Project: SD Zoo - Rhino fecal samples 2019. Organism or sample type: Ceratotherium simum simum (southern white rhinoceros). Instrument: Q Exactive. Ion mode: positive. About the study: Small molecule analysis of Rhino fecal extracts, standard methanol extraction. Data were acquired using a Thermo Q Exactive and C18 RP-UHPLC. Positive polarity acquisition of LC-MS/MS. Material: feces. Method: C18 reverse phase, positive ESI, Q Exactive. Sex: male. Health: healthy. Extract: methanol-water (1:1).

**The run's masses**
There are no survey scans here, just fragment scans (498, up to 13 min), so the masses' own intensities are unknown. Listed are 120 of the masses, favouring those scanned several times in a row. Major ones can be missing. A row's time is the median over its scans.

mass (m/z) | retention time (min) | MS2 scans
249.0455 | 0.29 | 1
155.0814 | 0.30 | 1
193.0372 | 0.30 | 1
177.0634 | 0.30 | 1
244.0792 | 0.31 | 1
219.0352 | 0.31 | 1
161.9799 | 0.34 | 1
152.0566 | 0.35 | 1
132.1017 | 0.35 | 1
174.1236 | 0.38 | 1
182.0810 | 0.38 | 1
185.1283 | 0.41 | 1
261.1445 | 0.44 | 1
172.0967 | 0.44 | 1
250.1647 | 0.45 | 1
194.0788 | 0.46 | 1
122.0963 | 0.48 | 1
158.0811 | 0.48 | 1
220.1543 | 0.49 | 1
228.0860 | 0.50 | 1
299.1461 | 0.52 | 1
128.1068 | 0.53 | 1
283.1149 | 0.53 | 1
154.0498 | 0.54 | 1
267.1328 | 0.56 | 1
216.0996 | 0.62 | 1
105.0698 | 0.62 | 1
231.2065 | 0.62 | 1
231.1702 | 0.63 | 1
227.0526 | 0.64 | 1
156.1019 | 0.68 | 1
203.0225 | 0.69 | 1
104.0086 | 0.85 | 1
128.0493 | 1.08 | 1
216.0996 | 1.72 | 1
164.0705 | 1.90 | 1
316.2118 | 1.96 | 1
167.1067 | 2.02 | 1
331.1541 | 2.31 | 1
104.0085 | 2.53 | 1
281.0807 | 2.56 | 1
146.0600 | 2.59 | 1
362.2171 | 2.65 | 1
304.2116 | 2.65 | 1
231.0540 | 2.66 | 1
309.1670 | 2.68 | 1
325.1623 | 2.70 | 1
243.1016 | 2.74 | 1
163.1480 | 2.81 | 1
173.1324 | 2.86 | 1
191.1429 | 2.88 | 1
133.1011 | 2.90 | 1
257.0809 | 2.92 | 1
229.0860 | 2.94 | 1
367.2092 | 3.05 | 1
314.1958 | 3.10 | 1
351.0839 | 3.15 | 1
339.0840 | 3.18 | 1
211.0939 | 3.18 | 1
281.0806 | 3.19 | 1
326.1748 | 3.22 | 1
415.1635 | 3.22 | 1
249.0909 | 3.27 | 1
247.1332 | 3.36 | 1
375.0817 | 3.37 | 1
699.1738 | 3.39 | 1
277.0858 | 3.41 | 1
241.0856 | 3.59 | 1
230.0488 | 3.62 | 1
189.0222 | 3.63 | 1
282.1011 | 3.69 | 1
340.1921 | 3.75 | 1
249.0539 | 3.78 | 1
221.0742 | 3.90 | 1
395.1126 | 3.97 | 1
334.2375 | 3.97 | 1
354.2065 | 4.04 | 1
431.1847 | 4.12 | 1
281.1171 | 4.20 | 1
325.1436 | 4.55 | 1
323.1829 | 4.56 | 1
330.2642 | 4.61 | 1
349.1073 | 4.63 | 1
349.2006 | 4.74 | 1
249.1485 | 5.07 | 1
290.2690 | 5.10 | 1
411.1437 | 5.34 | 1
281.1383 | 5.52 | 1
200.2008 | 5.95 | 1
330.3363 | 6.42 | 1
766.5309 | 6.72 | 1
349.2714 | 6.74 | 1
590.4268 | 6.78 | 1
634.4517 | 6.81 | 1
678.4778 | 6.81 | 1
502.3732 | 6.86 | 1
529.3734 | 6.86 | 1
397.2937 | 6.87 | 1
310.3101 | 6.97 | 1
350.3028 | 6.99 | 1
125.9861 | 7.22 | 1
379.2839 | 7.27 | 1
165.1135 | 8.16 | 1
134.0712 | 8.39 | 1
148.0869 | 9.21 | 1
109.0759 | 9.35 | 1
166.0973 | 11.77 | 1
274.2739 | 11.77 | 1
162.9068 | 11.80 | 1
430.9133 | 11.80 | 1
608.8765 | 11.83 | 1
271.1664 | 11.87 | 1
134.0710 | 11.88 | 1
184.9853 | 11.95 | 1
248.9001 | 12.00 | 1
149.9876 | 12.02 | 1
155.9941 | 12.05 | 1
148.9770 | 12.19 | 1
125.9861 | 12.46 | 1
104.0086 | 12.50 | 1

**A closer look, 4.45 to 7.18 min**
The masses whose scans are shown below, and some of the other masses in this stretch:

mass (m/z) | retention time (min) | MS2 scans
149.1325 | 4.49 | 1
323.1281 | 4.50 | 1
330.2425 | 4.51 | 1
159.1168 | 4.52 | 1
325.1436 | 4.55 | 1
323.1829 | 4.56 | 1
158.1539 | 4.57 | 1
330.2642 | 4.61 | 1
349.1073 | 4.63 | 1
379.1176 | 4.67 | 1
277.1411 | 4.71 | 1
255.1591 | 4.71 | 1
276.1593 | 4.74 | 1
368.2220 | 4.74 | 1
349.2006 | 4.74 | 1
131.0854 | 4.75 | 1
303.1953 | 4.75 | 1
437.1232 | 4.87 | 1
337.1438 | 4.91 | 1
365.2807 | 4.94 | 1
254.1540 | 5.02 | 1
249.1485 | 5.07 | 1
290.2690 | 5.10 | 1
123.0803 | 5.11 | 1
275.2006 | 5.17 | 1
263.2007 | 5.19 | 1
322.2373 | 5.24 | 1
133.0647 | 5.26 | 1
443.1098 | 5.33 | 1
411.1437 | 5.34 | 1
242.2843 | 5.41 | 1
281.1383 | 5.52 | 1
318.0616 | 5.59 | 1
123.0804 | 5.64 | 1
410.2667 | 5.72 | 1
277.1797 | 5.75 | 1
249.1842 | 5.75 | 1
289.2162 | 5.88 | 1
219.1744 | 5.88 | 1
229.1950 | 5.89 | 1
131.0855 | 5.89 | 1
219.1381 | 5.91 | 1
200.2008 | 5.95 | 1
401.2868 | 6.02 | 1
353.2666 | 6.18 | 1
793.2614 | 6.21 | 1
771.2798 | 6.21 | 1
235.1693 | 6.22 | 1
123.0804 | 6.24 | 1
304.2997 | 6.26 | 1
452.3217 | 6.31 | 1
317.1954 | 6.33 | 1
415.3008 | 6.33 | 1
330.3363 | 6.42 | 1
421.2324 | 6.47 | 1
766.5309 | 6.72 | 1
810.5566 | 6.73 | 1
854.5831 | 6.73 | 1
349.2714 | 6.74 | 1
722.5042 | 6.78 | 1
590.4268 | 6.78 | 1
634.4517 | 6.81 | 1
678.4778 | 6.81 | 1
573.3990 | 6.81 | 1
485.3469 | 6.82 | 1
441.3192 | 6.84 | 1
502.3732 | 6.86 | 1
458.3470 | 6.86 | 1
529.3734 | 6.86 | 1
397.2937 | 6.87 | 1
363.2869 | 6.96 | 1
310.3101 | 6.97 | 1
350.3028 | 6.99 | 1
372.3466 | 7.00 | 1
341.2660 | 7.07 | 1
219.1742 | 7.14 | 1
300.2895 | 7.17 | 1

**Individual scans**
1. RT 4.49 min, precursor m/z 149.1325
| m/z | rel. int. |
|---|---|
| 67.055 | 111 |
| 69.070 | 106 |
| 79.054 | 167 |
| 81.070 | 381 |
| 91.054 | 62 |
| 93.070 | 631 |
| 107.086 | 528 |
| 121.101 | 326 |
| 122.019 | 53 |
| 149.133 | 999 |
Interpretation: Ion formula C11H17+; adduct and structure open.
Assigned peaks: 149.133 = C11H17+ precursor | 121.101 = C9H13+ loss of C2H4 | 107.086 = C8H11+ loss of C3H6 | 93.070 = C7H9+ loss of C4H8 | 91.054 = C7H7+ loss of C4H10 | 81.070 = C6H9+ loss of C5H8 | 79.054 = C6H7+ loss of C5H10 | 69.070 = C5H9+ loss of C6H8 | 67.055 = C5H7+ loss of C6H10

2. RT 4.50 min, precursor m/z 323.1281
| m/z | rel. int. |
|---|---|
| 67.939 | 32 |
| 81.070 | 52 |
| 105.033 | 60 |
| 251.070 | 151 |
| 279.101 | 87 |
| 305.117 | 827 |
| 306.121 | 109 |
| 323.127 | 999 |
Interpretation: Tentative composition C20H19O4+.
Assigned peaks: 323.127 = C20H19O4+ precursor | 305.117 = C20H17O3+ loss of H2O | 279.101 = C18H15O3+ loss of C2H4O | 251.070 = C16H11O3+ loss of C4H8O | 105.033 = C7H5O+ | 81.070 = C6H9+

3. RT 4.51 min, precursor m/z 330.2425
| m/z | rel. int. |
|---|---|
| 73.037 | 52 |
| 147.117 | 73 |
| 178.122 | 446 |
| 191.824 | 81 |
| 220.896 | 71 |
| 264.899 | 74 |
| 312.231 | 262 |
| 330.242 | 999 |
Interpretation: Ion formula C21H32NO2+; adduct and structure open.
Assigned peaks: 330.242 = C21H32NO2+ precursor | 312.231 = C21H30NO+ loss of H2O | 178.122 = C11H16NO+ | 147.117 = C11H15+

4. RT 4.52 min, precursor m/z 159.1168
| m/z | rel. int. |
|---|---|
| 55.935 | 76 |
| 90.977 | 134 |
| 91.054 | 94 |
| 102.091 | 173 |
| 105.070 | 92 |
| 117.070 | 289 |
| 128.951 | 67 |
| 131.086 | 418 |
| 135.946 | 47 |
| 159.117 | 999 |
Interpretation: Ion formula C12H15+; adduct and structure open.
Assigned peaks: 159.117 = C12H15+ precursor | 131.086 = C10H11+ loss of C2H4 | 117.070 = C9H9+ loss of C3H6 | 105.070 = C8H9+ loss of C4H6 | 91.054 = C7H7+ loss of C5H8

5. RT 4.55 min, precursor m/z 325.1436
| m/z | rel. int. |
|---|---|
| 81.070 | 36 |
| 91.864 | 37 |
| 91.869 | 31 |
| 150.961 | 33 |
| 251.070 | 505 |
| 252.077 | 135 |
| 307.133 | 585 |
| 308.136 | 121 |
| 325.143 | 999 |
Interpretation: C20H21O4+; most likely C20H20O4 as [M+H]+. No structure assigned.
Assigned peaks: 325.143 = C20H21O4+ precursor | 307.133 = C20H19O3+ loss of H2O | 251.070 = C16H11O3+ loss of C4H10O | 81.070 = C6H9+

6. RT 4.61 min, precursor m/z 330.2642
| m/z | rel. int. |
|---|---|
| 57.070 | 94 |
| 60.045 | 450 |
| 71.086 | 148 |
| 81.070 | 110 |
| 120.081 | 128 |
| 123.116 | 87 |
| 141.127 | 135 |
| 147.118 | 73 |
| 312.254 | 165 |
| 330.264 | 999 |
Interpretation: C18H36NO4+; most likely C18H35NO4 as [M+H]+. No structure assigned.
Assigned peaks: 330.264 = C18H36NO4+ precursor | 312.254 = C18H34NO3+ loss of H2O | 147.118 = C11H15+ | 141.127 = C9H17O+ | 123.116 = C9H15+ | 120.081 = C8H10N+ | 81.070 = C6H9+ | 71.086 = C5H11+ | 60.045 = C2H6NO+ | 57.070 = C4H9+

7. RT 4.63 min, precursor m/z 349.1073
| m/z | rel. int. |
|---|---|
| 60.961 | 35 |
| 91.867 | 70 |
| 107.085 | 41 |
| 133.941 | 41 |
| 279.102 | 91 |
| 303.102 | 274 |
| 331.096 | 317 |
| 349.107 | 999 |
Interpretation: Ion formula C21H17O5+; adduct and structure open.
Assigned peaks: 349.107 = C21H17O5+ precursor | 331.096 = C21H15O4+ loss of H2O | 303.102 = C20H15O3+ loss of CH2O2 | 279.102 = C18H15O3+ loss of C3H2O2

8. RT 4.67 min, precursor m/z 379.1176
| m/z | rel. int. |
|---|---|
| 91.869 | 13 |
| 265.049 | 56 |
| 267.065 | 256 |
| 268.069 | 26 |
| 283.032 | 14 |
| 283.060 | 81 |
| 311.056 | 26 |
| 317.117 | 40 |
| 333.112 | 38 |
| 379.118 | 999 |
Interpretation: Tentative composition C22H19O6+.
Assigned peaks: 379.118 = C22H19O6+ precursor | 333.112 = C21H17O4+ loss of CH2O2 | 317.117 = C21H17O3+ loss of CH2O3 | 311.056 = C17H11O6+ loss of C5H8 | 283.060 = C16H11O5+ loss of C6H8O | 267.065 = C16H11O4+ | 265.049 = C16H9O4+

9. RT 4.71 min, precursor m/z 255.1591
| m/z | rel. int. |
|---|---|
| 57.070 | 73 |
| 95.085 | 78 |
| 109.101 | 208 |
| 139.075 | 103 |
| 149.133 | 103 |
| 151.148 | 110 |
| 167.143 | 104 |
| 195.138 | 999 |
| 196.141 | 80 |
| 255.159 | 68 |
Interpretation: C14H23O4+; most likely C14H22O4 as [M+H]+. No structure assigned.
Assigned peaks: 255.159 = C14H23O4+ precursor | 195.138 = C12H19O2+ loss of C2H4O2 | 167.143 = C11H19O+ loss of C3H4O3 | 151.148 = C11H19+ | 149.133 = C11H17+ | 139.075 = C8H11O2+ | 109.101 = C8H13+ | 95.085 = C7H11+ | 57.070 = C4H9+

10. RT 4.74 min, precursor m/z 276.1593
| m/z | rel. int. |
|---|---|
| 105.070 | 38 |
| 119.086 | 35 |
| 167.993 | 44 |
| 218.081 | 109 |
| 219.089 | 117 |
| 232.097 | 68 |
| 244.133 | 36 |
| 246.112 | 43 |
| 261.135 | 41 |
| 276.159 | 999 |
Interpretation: C16H22NO3+; most likely C16H21NO3 as [M+H]+. No structure assigned.
Assigned peaks: 276.159 = C16H22NO3+ precursor | 261.135 = C15H19NO3+• | 246.112 = C14H16NO3+ loss of C2H6 | 244.133 = C15H18NO2+ loss of CH4O | 232.097 = C13H14NO3+ loss of C3H8 | 219.089 = C12H13NO3+• | 218.081 = C12H12NO3+ loss of C4H10 | 119.086 = C9H11+ | 105.070 = C8H9+

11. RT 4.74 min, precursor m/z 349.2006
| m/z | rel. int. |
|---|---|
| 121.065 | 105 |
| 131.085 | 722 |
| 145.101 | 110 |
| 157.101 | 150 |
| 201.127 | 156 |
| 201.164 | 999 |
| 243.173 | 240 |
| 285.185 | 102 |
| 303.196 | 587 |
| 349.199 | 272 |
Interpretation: C20H29O5+; most likely C20H28O5 as [M+H]+. No structure assigned.
Assigned peaks: 349.199 = C20H29O5+ precursor | 303.196 = C19H27O3+ loss of CH2O2 | 285.185 = C19H25O2+ loss of CH2O2 + H2O | 243.173 = C17H23O+ | 201.164 = C15H21+ | 201.127 = C14H17O+ | 157.101 = C12H13+ | 145.101 = C11H13+ | 131.085 = C10H11+ | 121.065 = C8H9O+

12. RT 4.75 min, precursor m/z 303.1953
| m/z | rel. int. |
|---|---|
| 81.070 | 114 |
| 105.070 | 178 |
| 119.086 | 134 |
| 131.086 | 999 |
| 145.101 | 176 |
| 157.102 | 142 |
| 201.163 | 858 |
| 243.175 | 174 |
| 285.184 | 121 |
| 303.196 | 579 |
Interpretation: Ion formula C19H27O3+; adduct and structure open.
Assigned peaks: 303.196 = C19H27O3+ precursor | 243.175 = C17H23O+ loss of C2H4O2 | 201.163 = C15H21+ | 157.102 = C12H13+ | 145.101 = C11H13+ | 131.086 = C10H11+ | 119.086 = C9H11+ | 105.070 = C8H9+ | 81.070 = C6H9+

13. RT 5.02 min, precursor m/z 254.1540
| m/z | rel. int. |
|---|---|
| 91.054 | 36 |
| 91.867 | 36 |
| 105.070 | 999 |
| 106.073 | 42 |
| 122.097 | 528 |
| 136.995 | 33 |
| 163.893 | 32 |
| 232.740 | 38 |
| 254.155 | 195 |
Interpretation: C17H20NO+; most likely C17H19NO as [M+H]+. No structure assigned.
Assigned peaks: 254.155 = C17H20NO+ precursor | 122.097 = C8H12N+ | 105.070 = C8H9+

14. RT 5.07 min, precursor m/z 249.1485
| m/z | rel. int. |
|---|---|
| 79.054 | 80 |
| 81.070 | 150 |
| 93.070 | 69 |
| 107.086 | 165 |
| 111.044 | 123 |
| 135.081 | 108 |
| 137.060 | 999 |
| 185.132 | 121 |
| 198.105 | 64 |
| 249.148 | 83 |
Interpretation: Ion formula C15H21O3+; adduct and structure open.
Assigned peaks: 249.148 = C15H21O3+ precursor | 185.132 = C14H17+ loss of CH2O2 + H2O | 137.060 = C8H9O2+ | 135.081 = C9H11O+ | 111.044 = C6H7O2+ | 107.086 = C8H11+ | 93.070 = C7H9+ | 81.070 = C6H9+ | 79.054 = C6H7+

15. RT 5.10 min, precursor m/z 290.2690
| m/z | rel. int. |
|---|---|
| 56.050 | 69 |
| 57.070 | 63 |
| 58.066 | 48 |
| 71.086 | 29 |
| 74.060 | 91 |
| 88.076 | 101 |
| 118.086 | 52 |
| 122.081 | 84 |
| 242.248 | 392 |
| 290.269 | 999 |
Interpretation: Ion formula C16H36NO3+; adduct and structure open.
Assigned peaks: 290.269 = C16H36NO3+ precursor | 242.248 = C15H32NO+ loss of CH4O2 | 122.081 = C4H12NO3+ | 118.086 = C5H12NO2+ | 88.076 = C4H10NO+ | 74.060 = C3H8NO+ | 71.086 = C5H11+ | 58.066 = C3H8N+ | 57.070 = C4H9+ | 56.050 = C3H6N+

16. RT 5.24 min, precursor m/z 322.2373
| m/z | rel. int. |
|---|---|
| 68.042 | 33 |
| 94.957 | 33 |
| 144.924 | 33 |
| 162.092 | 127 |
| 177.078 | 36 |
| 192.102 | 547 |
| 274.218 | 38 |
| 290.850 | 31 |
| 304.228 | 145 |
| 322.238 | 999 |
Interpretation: C19H32NO3+; most likely C19H31NO3 as [M+H]+. No structure assigned.
Assigned peaks: 322.238 = C19H32NO3+ precursor | 304.228 = C19H30NO2+ loss of H2O | 192.102 = C11H14NO2+ | 162.092 = C10H12NO+

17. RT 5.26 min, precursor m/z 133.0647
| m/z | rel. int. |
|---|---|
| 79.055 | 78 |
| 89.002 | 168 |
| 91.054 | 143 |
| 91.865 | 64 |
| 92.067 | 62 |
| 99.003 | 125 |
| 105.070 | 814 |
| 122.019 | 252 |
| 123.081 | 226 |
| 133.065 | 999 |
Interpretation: Ion formula C9H9O+; adduct and structure open.
Assigned peaks: 133.065 = C9H9O+ precursor | 105.070 = C8H9+ loss of CO | 91.054 = C7H7+ loss of C2H2O | 79.055 = C6H7+ loss of C3H2O

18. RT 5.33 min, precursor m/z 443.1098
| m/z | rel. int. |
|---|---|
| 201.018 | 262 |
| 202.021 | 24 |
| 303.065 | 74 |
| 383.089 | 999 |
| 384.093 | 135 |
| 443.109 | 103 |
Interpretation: Tentative composition C24H20NaO7+. Another ion of the same compound would help confirm this.
Assigned peaks: 443.109 = C24H20NaO7+ precursor | 383.089 = C22H16NaO5+ loss of C2H4O2 | 303.065 = C19H11O4+

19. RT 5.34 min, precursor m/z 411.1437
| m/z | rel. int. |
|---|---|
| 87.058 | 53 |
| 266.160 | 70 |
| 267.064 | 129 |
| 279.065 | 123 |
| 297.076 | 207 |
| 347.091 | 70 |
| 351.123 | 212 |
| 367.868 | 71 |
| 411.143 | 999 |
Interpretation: C23H23O7+; most likely C23H22O7 as [M+H]+. No structure assigned.
Assigned peaks: 411.143 = C23H23O7+ precursor | 351.123 = C21H19O5+ loss of C2H4O2 | 347.091 = C21H15O5+ | 297.076 = C17H13O5+ | 279.065 = C17H11O4+
Candidates for C23H22O7 [M+H]+, with the chance of each: CC(=O)OC(C1COc2cc(O)c3c(=O)cc(-c4ccccc4)oc3c21)C(C)(C)O: 0.14 | other: 0.86

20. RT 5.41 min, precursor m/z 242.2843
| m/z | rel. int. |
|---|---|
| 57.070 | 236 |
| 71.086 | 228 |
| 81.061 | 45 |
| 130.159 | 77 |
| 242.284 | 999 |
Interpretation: Ion formula C16H36N+; adduct and structure open.
Assigned peaks: 242.284 = C16H36N+ precursor | 130.159 = C8H20N+ | 71.086 = C5H11+ | 57.070 = C4H9+

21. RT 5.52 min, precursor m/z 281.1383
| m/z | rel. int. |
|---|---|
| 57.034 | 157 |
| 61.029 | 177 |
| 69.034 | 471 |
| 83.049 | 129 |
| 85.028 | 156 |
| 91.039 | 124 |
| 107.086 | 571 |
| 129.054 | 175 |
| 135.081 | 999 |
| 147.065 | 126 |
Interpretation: Ion formula C15H21O5+; adduct and structure open.
Assigned peaks: 147.065 = C6H11O4+ | 135.081 = C9H11O+ | 129.054 = C6H9O3+ | 107.086 = C8H11+ | 91.039 = C3H7O3+ | 85.028 = C4H5O2+ | 83.049 = C5H7O+ | 69.034 = C4H5O+ | 61.029 = C2H5O2+ | 57.034 = C3H5O+
Candidates for C15H22O6 [M+H-H2O]+, with the chance of each: Cc1ccc(C2OC(CO)C(O)C(C(O)CO)O2)cc1C: 0.27 | Cc1ccc(C2OCC(O)C(C(O)C(O)CO)O2)cc1C: 0.09 | Cc1ccc(C2OCC(O)C(C(O)C(O)CO)O2)c(C)c1: 0.07 | other: 0.57

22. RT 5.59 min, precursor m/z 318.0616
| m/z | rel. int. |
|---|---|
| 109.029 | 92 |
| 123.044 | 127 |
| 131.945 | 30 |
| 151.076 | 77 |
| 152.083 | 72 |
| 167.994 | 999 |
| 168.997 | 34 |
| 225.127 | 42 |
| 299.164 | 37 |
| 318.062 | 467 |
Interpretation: Tentative composition C16H16NO2S2+.
Assigned peaks: 318.062 = C16H16NO2S2+ precursor | 167.994 = C7H6NS2+ | 151.076 = C9H11O2+ | 123.044 = C7H7O2+ | 109.029 = C6H5O2+

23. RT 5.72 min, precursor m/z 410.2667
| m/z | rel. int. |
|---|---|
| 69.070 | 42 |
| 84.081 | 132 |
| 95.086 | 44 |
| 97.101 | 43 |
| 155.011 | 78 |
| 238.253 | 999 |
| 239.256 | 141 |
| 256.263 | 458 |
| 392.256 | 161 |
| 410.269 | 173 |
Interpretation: Lipid LPE O-14:1 (C19H40NO6P, [M+H]+); chains and positions are not fixed.
Assigned peaks: 410.269 = C19H41NO6P+ precursor | 392.256 = C19H39NO5P+ loss of H2O | 256.263 = C16H34NO+ | 238.253 = C16H32N+ | 155.011 = C3H8O5P+ | 97.101 = C7H13+ | 95.086 = C7H11+ | 84.081 = C5H10N+ | 69.070 = C5H9+

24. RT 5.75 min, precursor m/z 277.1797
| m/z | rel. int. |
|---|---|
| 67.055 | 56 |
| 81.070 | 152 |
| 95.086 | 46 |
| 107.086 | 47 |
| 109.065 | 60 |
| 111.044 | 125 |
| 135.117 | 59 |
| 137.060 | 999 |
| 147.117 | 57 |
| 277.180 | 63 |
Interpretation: Ion formula C17H25O3+; adduct and structure open.
Assigned peaks: 277.180 = C17H25O3+ precursor | 147.117 = C11H15+ | 137.060 = C8H9O2+ | 135.117 = C10H15+ | 111.044 = C6H7O2+ | 109.065 = C7H9O+ | 107.086 = C8H11+ | 95.086 = C7H11+ | 81.070 = C6H9+ | 67.055 = C5H7+

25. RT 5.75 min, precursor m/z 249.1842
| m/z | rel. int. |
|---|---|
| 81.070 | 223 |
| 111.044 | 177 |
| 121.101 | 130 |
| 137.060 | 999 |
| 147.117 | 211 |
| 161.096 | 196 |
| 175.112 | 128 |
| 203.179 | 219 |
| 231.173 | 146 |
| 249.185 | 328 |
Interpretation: Ion formula C16H25O2+; adduct and structure open.
Assigned peaks: 249.185 = C16H25O2+ precursor | 203.179 = C15H23+ loss of CH2O2 | 175.112 = C12H15O+ loss of C4H10O | 161.096 = C11H13O+ loss of C5H12O | 147.117 = C11H15+ | 137.060 = C8H9O2+ | 121.101 = C9H13+ | 111.044 = C6H7O2+ | 81.070 = C6H9+

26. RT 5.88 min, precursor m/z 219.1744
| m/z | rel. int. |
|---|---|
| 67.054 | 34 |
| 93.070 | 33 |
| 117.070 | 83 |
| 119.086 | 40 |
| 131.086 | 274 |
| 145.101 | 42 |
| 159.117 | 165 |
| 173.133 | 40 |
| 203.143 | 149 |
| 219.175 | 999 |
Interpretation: Ion formula C15H23O+; adduct and structure open.
Assigned peaks: 219.175 = C15H23O+ precursor | 203.143 = C14H19O+ loss of CH4 | 173.133 = C13H17+ loss of C2H6O | 159.117 = C12H15+ loss of C3H8O | 145.101 = C11H13+ loss of C4H10O | 131.086 = C10H11+ loss of C5H12O | 119.086 = C9H11+ | 117.070 = C9H9+ | 93.070 = C7H9+ | 67.054 = C5H7+

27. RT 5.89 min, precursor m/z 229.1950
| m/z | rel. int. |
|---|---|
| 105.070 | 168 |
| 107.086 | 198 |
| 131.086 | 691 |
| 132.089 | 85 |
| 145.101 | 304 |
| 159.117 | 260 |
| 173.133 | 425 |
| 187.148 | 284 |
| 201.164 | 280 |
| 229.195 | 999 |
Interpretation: Ion formula C17H25+; adduct and structure open.
Assigned peaks: 229.195 = C17H25+ precursor | 201.164 = C15H21+ loss of C2H4 | 187.148 = C14H19+ loss of C3H6 | 173.133 = C13H17+ loss of C4H8 | 159.117 = C12H15+ loss of C5H10 | 145.101 = C11H13+ loss of C6H12 | 131.086 = C10H11+ loss of C7H14 | 107.086 = C8H11+ | 105.070 = C8H9+

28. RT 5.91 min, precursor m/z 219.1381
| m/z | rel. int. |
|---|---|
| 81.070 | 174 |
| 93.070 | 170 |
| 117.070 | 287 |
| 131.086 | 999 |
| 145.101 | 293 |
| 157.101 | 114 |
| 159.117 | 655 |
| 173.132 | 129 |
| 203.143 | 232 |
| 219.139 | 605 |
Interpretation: Ion formula C14H19O2+; adduct and structure open.
Assigned peaks: 219.139 = C14H19O2+ precursor | 173.132 = C13H17+ loss of CH2O2 | 159.117 = C12H15+ loss of C2H4O2 | 157.101 = C12H13+ loss of C2H6O2 | 145.101 = C11H13+ loss of C3H6O2 | 131.086 = C10H11+ loss of C4H8O2 | 117.070 = C9H9+ | 93.070 = C7H9+ | 81.070 = C6H9+

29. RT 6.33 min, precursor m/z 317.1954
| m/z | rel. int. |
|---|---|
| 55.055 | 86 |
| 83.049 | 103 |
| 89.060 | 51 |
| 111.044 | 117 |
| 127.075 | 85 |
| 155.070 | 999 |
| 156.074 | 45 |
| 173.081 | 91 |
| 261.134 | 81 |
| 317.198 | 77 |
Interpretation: Tentative composition C16H29O6+.
Assigned peaks: 317.198 = C16H29O6+ precursor | 261.134 = C12H21O6+ loss of C4H8 | 173.081 = C8H13O4+ | 155.070 = C8H11O3+ | 127.075 = C7H11O2+ | 111.044 = C6H7O2+ | 89.060 = C4H9O2+ | 83.049 = C5H7O+ | 55.055 = C4H7+

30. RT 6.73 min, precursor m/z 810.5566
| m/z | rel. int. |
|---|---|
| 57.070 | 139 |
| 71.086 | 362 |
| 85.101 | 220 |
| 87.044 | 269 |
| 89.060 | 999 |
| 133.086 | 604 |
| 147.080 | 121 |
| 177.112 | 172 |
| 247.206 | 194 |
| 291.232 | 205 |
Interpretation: C41H80NO14+; most likely C41H76O14 as [M+NH4]+. No structure assigned.
Assigned peaks: 291.232 = C19H31O2+ | 247.206 = C17H27O+ | 177.112 = C8H17O4+ | 147.080 = C10H11O+ | 133.086 = C6H13O3+ | 89.060 = C4H9O2+ | 87.044 = C4H7O2+ | 85.101 = C6H13+ | 71.086 = C5H11+ | 57.070 = C4H9+
Candidates for C41H76O14 [M+NH4]+, with the chance of each: CCCCCCCCCc1ccc(OCCOCCOCCOCCOCCOCCOCCOCCOCCOCCOCCOCCOCCO)cc1: 0.46 | CCCCCCC(C)(C)c1ccc(OCCOCCOCCOCCOCCOCCOCCOCCOCCOCCOCCOCCOCCO)cc1: 0.07 | CCC(C)CCC(CC)c1ccc(OCCOCCOCCOCCOCCOCCOCCOCCOCCOCCOCCOCCOCCO)cc1: 0.05 | CCCCCC(C)(CC)c1ccc(OCCOCCOCCOCCOCCOCCOCCOCCOCCOCCOCCOCCOCCO)cc1: 0.04 | other: 0.38

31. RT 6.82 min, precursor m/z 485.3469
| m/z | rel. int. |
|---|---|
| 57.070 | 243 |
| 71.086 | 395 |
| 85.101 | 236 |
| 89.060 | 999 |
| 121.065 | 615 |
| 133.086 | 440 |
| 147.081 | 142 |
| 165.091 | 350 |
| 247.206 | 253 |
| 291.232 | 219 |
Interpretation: [M+H]+ of C27H48O7; a weak lead is CCCCCCCCCc1ccc(OCCOCCOCCOCCOCCOCCO)cc1 or something close to it.
Assigned peaks: 291.232 = C19H31O2+ | 247.206 = C17H27O+ | 165.091 = C10H13O2+ | 147.081 = C10H11O+ | 121.065 = C8H9O+ | 85.101 = C6H13+ | 71.086 = C5H11+ | 57.070 = C4H9+
Candidates for C27H48O7 [M+H]+, with the chance of each: CCCCCCCCCc1ccc(OCCOCCOCCOCCOCCOCCO)cc1: 0.32 | CCCCCCC(C)(C)c1ccc(OCCOCCOCCOCCOCCOCCO)cc1: 0.12 | CCC(C)CCC(CC)c1ccc(OCCOCCOCCOCCOCCOCCO)cc1: 0.04 | other: 0.52

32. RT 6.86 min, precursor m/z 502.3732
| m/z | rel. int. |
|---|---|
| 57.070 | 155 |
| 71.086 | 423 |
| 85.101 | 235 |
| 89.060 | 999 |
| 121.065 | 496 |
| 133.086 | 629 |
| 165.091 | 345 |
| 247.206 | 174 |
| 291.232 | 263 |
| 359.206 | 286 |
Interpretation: Comes out with scan 31, and together they fit one molecule, C27H48O7, as [M+H]+ there and [M+NH4]+ here. That would make the ion C27H52NO7+.
Assigned peaks: 359.206 = C18H31O7+ | 247.206 = C17H27O+ | 165.091 = C10H13O2+ | 121.065 = C8H9O+ | 85.101 = C6H13+ | 71.086 = C5H11+ | 57.070 = C4H9+

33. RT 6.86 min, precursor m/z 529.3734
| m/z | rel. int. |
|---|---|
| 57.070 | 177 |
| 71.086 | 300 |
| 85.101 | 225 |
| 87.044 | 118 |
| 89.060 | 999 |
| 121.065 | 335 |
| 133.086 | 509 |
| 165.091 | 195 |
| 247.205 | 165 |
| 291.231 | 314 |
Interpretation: [M+H]+ of C29H52O8; a weak lead is CCCCCCCCCc1ccc(OCCOCCOCCOCCOCCOCCOCCO)cc1 or something close to it. Class: Phenol ethers.
Assigned peaks: 247.205 = C17H27O+ | 165.091 = C10H13O2+ | 121.065 = C8H9O+ | 87.044 = C4H7O2+ | 85.101 = C6H13+ | 71.086 = C5H11+ | 57.070 = C4H9+
Candidates for C29H52O8 [M+H]+, with the chance of each: CCCCCCCCCc1ccc(OCCOCCOCCOCCOCCOCCOCCO)cc1: 0.43 | CCCCCCC(C)(C)c1ccc(OCCOCCOCCOCCOCCOCCOCCO)cc1: 0.05 | CCCCCCCCCc1ccccc1OCCOCCOCCOCCOCCOCCOCCO: 0.03 | other: 0.49

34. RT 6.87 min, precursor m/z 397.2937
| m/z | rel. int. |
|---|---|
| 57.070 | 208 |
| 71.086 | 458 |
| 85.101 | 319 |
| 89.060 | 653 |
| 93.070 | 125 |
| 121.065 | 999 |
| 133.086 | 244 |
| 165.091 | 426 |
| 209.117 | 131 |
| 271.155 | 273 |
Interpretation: C23H41O5+; most likely C23H40O5 as [M+H]+. No structure assigned.
Assigned peaks: 271.155 = C14H23O5+ | 209.117 = C12H17O3+ | 165.091 = C10H13O2+ | 121.065 = C8H9O+ | 93.070 = C7H9+ | 85.101 = C6H13+ | 71.086 = C5H11+ | 57.070 = C4H9+
Candidates for C23H40O5 [M+H]+, with the chance of each: CCCCCCC(C)(C)c1ccc(OCCOCCOCCOCCO)cc1: 0.17 | nonoxynol 4, CCCCCCCCCc1ccc(OCCOCCOCCOCCO)cc1: 0.15 | other: 0.68

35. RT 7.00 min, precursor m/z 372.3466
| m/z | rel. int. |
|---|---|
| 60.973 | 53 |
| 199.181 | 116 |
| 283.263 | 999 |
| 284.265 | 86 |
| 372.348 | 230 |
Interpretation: Ion formula C22H46NO3+; adduct and structure open.
Assigned peaks: 372.348 = C22H46NO3+ precursor | 283.263 = C18H35O2+ loss of C4H11NO

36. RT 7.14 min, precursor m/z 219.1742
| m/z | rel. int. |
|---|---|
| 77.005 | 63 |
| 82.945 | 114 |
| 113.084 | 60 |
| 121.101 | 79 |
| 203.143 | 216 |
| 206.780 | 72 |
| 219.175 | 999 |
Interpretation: C15H23O+; most likely C15H22O as [M+H]+. No structure assigned.

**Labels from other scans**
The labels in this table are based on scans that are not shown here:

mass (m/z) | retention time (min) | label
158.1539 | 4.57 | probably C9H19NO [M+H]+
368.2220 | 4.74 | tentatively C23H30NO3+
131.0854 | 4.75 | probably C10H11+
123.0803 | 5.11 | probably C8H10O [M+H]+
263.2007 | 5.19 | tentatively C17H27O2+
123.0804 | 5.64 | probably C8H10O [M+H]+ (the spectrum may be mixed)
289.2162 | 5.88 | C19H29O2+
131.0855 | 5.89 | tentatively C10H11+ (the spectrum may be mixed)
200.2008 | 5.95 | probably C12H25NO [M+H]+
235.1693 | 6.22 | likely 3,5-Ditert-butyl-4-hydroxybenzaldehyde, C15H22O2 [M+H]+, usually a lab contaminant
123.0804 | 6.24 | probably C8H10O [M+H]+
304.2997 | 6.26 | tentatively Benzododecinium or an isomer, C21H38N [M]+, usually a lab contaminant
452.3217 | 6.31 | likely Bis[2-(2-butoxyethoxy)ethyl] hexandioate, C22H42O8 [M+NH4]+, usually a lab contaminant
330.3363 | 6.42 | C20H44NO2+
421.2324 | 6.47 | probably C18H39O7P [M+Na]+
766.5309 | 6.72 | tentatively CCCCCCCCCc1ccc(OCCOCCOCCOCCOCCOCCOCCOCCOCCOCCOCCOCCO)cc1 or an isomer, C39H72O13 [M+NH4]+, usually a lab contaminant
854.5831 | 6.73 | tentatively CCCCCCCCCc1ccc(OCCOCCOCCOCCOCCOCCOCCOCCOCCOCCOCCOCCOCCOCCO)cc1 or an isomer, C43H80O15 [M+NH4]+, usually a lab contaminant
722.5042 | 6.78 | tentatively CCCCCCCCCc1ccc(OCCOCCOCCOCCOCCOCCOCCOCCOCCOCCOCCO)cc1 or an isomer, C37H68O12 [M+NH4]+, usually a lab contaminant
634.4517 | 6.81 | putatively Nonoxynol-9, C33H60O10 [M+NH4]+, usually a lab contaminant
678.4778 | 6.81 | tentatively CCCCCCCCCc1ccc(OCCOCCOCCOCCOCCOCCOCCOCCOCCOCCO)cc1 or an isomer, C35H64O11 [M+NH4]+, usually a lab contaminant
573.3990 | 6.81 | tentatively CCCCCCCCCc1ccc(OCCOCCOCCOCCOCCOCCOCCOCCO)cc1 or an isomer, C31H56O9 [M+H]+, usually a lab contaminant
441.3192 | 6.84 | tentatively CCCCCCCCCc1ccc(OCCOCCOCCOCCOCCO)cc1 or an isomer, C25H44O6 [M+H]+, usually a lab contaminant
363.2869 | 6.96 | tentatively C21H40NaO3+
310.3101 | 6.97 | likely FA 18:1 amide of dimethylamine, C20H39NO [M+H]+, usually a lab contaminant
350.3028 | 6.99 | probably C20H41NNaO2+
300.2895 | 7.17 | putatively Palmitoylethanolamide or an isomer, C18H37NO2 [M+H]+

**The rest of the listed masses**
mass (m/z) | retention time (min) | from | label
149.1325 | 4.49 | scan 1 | C11H17+
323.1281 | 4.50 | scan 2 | tentatively C20H19O4+
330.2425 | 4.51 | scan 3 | C21H32NO2+
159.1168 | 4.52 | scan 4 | C12H15+
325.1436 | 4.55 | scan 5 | probably C20H20O4 [M+H]+
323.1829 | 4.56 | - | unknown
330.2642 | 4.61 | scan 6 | probably C18H35NO4 [M+H]+
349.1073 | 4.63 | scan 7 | C21H17O5+
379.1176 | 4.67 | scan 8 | tentatively C22H19O6+
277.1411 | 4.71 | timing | probably [M+Na]+ of the molecule that gives 255.1591 (C14H22O4)
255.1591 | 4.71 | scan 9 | probably C14H22O4 [M+H]+
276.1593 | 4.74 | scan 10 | probably C16H21NO3 [M+H]+
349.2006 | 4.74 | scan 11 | probably C20H28O5 [M+H]+
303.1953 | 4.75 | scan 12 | C19H27O3+
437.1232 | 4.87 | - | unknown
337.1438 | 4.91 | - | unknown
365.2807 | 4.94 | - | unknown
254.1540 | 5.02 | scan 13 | probably C17H19NO [M+H]+
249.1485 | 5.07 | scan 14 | C15H21O3+
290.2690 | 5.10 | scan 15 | C16H36NO3+
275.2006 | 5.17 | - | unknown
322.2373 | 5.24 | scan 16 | probably C19H31NO3 [M+H]+
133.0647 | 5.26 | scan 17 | C9H9O+
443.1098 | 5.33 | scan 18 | tentatively C24H20NaO7+
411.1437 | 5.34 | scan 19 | probably C23H22O7 [M+H]+
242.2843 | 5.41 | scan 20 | C16H36N+
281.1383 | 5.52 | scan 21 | C15H21O5+
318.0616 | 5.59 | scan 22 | tentatively C16H16NO2S2+
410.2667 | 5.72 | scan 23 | LPE O-14:1, C19H40NO6P [M+H]+
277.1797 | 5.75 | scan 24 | C17H25O3+
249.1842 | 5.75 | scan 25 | C16H25O2+
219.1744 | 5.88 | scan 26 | C15H23O+
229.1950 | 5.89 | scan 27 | C17H25+
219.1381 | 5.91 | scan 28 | C14H19O2+
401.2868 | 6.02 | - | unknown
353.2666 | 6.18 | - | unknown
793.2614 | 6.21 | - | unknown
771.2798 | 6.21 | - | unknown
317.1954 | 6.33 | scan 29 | tentatively C16H29O6+
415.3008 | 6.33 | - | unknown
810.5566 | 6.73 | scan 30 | probably C41H76O14 [M+NH4]+, in a PEG-type series, so probably a contaminant
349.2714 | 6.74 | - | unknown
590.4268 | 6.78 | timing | probably [M+NH4]+ of the molecule that gives 573.3990 (tentatively CCCCCCCCCc1ccc(OCCOCCOCCOCCOCCOCCOCCOCCO)cc1 or an isomer), usually a lab contaminant
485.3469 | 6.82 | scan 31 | tentatively CCCCCCCCCc1ccc(OCCOCCOCCOCCOCCOCCO)cc1 or an isomer, C27H48O7 [M+H]+, usually a lab contaminant
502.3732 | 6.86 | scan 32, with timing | probably [M+NH4]+ of the molecule that gives 485.3469 (tentatively CCCCCCCCCc1ccc(OCCOCCOCCOCCOCCOCCO)cc1 or an isomer), usually a lab contaminant
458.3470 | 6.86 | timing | probably [M+NH4]+ of the molecule that gives 441.3192 (tentatively CCCCCCCCCc1ccc(OCCOCCOCCOCCOCCO)cc1 or an isomer), usually a lab contaminant
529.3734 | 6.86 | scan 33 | tentatively CCCCCCCCCc1ccc(OCCOCCOCCOCCOCCOCCOCCO)cc1 or an isomer, C29H52O8 [M+H]+, usually a lab contaminant
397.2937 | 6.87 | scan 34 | probably C23H40O5 [M+H]+, in a PEG-type series, so probably a contaminant
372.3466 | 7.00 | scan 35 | C22H46NO3+
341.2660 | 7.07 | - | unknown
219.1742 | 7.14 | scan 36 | probably C15H22O [M+H]+

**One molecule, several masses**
- At 4.71 min, 2 masses probably come from one molecule, C14H22O4: 255.1591 [M+H]+ and 277.1411 [M+Na]+.
- At 6.81 min, 2 masses probably come from one molecule, tentatively CCCCCCCCCc1ccc(OCCOCCOCCOCCOCCOCCOCCOCCO)cc1 or an isomer (C31H56O9), usually a lab contaminant: 573.3990 [M+H]+ and 590.4268 [M+NH4]+.
- At 6.82 min, 2 masses probably come from one molecule, tentatively CCCCCCCCCc1ccc(OCCOCCOCCOCCOCCOCCO)cc1 or an isomer (C27H48O7), usually a lab contaminant: 485.3469 [M+H]+ and 502.3732 [M+NH4]+.
- At 6.84 min, 2 masses probably come from one molecule, tentatively CCCCCCCCCc1ccc(OCCOCCOCCOCCOCCO)cc1 or an isomer (C25H44O6), usually a lab contaminant: 441.3192 [M+H]+ and 458.3470 [M+NH4]+.